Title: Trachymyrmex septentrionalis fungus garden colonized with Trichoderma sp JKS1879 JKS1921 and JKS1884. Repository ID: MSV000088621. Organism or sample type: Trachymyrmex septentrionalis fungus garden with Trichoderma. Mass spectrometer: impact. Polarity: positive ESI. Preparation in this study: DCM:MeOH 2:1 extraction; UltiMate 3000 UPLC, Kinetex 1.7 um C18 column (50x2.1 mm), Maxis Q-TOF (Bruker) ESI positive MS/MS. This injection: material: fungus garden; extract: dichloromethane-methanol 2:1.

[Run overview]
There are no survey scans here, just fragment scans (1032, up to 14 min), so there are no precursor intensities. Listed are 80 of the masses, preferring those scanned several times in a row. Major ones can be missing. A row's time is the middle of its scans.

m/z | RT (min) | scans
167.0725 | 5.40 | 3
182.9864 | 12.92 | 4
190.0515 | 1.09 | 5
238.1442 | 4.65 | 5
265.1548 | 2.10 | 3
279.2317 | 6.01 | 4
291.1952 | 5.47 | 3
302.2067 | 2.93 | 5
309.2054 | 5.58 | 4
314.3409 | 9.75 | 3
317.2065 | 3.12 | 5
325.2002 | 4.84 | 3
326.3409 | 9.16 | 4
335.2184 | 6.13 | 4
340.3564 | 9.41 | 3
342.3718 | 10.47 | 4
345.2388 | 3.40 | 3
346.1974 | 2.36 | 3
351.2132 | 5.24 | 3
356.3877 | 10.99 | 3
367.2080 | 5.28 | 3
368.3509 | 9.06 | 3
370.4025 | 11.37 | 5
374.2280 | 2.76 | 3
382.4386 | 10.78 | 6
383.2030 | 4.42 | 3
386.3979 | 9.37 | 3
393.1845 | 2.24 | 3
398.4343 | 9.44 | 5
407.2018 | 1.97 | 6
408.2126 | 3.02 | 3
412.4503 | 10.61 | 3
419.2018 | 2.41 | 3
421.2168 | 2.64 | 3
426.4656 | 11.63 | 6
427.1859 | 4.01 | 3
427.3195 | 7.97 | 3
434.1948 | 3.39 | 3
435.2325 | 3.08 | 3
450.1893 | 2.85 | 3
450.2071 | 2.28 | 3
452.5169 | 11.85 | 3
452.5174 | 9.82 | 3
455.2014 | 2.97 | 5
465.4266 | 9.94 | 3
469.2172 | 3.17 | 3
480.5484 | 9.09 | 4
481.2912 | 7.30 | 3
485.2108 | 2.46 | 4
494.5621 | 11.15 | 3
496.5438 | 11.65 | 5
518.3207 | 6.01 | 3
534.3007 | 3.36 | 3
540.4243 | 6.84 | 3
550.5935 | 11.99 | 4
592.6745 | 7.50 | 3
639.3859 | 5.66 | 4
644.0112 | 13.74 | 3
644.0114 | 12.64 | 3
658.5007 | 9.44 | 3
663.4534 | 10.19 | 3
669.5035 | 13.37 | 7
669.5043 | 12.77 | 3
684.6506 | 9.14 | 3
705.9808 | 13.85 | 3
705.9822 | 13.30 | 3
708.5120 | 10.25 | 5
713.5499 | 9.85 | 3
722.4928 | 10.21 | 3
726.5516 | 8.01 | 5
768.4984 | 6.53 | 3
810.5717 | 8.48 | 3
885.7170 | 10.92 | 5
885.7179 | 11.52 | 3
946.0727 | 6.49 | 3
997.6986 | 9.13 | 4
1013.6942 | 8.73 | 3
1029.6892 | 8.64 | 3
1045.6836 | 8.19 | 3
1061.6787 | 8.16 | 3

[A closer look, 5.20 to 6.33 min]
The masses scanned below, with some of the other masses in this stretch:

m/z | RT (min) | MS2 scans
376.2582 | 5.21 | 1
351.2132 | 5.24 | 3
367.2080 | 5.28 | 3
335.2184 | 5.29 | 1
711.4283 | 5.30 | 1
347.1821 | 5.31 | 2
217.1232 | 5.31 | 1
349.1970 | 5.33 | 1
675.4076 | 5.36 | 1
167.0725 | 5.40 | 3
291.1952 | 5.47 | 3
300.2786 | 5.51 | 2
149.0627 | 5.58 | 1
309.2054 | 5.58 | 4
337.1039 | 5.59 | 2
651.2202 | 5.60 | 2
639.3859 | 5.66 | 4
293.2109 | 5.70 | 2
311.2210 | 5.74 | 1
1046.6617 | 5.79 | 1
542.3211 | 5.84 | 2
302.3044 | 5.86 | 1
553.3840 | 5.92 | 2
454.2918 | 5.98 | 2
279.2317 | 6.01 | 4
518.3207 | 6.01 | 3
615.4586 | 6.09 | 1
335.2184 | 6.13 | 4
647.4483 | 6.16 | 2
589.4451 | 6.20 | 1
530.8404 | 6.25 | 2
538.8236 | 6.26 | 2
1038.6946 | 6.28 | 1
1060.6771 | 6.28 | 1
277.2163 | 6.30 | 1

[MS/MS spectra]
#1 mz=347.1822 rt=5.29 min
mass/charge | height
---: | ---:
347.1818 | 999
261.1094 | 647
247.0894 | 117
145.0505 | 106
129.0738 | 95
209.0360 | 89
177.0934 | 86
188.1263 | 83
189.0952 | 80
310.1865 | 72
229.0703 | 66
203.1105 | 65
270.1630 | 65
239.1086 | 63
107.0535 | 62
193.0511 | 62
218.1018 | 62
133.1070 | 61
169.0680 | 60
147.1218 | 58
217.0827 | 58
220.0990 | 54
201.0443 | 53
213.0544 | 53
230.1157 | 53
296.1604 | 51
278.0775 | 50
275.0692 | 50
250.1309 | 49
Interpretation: Fragment formulas: 261.1094 C13H18NaO4+, 193.0511 C10H9O4+, 145.0505 C6H9O4+. Tentative composition C18H28NaO5+. (p = 0.56)

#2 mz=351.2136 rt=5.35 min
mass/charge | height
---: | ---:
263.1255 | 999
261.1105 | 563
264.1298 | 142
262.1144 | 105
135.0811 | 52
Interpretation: A weak lead: FA 18:2;O3, C18H32O5, [M+Na]+. This scan alone may not settle the call. (p = 0.66)

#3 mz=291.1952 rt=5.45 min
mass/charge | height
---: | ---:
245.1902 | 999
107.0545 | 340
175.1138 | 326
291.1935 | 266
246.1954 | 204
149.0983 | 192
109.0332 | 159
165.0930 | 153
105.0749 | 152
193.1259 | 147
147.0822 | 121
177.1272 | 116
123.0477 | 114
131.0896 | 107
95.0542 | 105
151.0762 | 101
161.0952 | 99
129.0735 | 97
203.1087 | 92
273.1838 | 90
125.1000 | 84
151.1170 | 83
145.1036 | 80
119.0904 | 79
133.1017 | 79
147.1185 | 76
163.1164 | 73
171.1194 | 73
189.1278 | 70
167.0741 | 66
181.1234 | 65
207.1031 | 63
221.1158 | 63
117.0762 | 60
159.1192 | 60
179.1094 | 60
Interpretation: Tentative composition C18H27O3+. This ion alone may not settle the call. (p = 0.85)

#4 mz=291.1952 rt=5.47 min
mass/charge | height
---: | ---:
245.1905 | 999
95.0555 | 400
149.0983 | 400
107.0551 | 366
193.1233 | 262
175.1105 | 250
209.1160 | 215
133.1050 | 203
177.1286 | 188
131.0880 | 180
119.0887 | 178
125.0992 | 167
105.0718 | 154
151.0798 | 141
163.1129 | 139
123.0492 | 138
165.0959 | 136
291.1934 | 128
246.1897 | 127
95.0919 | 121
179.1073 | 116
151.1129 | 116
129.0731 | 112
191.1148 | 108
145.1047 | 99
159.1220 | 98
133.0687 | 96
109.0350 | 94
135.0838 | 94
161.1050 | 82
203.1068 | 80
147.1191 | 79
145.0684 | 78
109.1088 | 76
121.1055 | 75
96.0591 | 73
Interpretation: Tentative composition C18H27O3+. This scan alone may not settle the call. Much of the strong signal is not assigned to this ion.

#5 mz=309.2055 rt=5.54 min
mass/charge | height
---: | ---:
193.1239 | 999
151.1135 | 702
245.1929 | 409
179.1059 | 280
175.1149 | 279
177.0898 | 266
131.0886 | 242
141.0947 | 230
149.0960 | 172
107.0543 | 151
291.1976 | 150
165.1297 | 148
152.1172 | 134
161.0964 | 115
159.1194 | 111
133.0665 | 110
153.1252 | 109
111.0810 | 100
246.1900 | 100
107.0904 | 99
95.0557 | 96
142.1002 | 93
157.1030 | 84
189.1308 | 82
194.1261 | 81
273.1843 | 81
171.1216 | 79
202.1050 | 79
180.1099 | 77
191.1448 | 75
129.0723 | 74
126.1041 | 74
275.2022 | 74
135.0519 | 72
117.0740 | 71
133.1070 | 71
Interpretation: The ion is C18H29O4+. (p = 1.00)

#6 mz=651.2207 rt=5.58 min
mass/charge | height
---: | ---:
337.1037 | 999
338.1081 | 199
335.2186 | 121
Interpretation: The ion is C36H36NaO10+. (p = 0.98)

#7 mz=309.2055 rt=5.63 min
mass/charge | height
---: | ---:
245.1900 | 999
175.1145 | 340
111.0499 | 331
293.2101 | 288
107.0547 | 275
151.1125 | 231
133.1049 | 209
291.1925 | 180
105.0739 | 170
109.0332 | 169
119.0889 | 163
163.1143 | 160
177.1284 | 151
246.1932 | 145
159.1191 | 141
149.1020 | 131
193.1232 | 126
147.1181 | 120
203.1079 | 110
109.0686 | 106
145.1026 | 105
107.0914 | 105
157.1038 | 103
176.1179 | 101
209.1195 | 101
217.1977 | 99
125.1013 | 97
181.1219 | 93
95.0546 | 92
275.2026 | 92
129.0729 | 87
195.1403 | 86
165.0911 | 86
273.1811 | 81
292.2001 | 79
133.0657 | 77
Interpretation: The ion is C18H29O4+. This scan alone may not settle the call. Much of the strong signal is not assigned to this ion.

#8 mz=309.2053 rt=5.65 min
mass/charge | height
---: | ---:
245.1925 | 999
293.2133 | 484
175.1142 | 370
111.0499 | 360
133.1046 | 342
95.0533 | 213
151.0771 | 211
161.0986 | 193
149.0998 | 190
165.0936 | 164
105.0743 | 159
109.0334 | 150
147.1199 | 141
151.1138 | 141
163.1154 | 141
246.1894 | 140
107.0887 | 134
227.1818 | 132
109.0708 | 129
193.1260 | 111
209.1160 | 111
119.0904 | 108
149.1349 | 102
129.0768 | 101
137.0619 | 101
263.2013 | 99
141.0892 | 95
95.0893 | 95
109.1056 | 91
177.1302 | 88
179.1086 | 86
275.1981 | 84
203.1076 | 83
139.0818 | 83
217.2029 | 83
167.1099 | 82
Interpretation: The ion is C18H29O4+. This scan alone may not settle the call. Much of the strong signal is not assigned to this ion.

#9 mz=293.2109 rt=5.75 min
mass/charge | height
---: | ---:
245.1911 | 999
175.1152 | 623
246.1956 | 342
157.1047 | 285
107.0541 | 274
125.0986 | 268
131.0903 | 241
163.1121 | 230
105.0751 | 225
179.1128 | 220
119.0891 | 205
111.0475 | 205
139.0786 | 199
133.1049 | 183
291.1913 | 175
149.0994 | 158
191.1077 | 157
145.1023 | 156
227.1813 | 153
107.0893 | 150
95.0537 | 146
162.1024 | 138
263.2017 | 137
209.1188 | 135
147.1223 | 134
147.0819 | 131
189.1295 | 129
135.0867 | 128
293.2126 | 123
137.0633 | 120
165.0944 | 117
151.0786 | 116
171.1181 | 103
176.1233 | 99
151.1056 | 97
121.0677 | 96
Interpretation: Fragments: 245.1911 C17H25O+, 191.1077 C12H15O2+, 163.1121 C11H15O+, 145.1023 C11H13+. The ion is C18H29O3+. Much of the strong signal is not assigned to this ion.

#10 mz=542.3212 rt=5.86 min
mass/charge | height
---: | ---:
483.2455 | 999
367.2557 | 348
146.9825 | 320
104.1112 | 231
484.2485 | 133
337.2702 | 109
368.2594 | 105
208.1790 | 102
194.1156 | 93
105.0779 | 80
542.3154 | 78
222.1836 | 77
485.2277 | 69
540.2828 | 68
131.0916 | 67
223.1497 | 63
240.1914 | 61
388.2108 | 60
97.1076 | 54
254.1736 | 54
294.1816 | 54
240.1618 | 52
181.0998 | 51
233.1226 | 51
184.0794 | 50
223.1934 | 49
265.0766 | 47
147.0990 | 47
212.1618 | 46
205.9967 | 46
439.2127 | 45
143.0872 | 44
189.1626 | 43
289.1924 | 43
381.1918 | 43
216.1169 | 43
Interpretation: The ion is C26H50NNaO7P+. This scan alone may not settle the call.

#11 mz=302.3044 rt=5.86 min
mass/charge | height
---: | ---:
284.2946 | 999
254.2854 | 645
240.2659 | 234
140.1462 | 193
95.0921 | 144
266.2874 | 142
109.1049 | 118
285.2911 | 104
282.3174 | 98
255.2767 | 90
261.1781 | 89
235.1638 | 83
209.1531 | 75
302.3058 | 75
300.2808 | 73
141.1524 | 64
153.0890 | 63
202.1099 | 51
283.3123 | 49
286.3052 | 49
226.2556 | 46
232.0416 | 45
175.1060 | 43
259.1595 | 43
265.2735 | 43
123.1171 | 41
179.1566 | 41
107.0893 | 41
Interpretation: Peaks explained: 284.2946 C18H38NO+, 266.2874 C18H36N+, 254.2854 C17H36N+, 226.2556 C15H32N+, 123.1171 C9H15+. Ion C18H40NO2+, likely [M+H]+ of C18H39NO2; structure open. (p = 0.82)

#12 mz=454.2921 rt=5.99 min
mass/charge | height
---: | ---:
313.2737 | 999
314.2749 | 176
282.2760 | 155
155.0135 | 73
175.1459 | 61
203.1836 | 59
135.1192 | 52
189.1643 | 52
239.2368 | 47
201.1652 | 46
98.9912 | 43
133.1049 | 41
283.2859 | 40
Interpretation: Fragment formulas: 313.2737 C19H37O3+, 189.1643 C14H21+. LPE 16:0, C21H44NO7P, [M+H]+; lysophosphatidylethanolamine by its class-specific fragments. Branching and the place of the chain on the backbone are not determined.

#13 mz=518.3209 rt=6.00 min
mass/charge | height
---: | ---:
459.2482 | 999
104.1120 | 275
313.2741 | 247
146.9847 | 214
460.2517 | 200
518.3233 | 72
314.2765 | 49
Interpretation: Fragments: 459.2482 C21H41NaO7P+, 313.2741 C19H37O3+, 146.9847 C4H4O4P+. Tentative: LPC 16:0 (C24H50NO7P, [M+Na]+). Compound class: lysophosphatidylcholine.

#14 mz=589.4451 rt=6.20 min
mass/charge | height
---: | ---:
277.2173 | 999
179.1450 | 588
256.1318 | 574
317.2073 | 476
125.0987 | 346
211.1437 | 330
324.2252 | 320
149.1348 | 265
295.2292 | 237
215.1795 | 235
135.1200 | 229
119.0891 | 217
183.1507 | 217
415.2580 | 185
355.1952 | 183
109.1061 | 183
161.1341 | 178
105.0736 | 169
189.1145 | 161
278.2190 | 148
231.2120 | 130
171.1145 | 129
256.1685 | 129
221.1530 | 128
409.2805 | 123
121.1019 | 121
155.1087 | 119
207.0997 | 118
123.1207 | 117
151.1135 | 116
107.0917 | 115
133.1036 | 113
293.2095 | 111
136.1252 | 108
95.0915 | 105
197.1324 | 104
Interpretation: Fragments: 277.2173 C18H29O2+, 179.1450 C12H19O+. The ion is C36H61O6+.

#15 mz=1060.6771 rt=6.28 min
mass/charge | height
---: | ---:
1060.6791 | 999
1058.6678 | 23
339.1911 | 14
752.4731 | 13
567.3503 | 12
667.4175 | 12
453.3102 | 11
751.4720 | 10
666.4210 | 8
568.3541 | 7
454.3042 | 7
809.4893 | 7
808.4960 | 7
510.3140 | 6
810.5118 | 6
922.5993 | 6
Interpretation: Ion C50H91N11NaO12+, likely [M+Na]+ of C50H91N11O12; structure open. (p = 0.89) Likely class: Polypeptides. This ion alone may not settle the call.

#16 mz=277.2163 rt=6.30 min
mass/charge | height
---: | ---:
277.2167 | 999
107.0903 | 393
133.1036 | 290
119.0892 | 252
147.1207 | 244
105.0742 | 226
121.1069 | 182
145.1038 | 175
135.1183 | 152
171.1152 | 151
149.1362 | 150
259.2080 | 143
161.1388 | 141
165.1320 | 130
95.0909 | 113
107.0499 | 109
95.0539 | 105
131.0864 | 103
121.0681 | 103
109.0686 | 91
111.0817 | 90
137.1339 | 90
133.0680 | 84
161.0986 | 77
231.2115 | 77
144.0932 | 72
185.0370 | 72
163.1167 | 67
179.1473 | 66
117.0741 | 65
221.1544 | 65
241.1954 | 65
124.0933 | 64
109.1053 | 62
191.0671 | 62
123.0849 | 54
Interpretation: The ion is C18H29O2+. This scan alone may not settle the call. Much of the strong signal is not assigned to this ion.

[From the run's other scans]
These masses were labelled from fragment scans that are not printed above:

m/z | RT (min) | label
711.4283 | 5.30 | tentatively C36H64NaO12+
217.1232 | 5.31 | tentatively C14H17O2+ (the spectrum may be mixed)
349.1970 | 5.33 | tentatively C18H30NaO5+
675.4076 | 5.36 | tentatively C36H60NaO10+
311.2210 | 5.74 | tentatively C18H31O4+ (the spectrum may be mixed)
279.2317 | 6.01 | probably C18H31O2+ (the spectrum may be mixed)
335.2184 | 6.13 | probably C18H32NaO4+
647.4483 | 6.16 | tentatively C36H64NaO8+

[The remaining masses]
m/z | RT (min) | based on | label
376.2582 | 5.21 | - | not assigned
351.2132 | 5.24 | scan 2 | tentatively FA 18:2;O3, C18H32O5 [M+Na]+
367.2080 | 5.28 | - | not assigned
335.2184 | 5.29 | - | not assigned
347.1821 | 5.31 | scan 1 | tentatively C18H28NaO5+
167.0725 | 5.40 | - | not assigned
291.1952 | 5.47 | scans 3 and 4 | tentatively C18H27O3+
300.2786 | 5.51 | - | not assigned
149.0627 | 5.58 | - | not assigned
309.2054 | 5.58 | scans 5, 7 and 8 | C18H29O4+
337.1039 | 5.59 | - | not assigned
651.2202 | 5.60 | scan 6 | C36H36NaO10+
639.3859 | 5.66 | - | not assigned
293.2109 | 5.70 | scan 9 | probably C18H29O3+ (the spectrum may be mixed)
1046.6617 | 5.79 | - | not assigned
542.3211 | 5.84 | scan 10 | probably C26H50NNaO7P+
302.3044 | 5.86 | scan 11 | probably C18H39NO2 [M+H]+
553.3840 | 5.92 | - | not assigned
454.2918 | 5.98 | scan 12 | LPE 16:0, C21H44NO7P [M+H]+
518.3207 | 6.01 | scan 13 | tentatively LPC 16:0 or an isomer, C24H50NO7P [M+Na]+
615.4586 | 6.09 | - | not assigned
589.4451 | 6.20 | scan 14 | probably C36H61O6+
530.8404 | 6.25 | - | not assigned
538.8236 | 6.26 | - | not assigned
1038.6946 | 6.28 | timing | probably [M+H]+ of the molecule that gives 1060.6771 (C50H91N11O12)
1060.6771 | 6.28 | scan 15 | probably C50H91N11O12 [M+Na]+
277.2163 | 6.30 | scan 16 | probably C18H29O2+ (the spectrum may be mixed)

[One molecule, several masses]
- At 6.28 min, 2 masses probably come from one molecule, C50H91N11O12: 1060.6771 [M+Na]+ and 1038.6946 [M+H]+.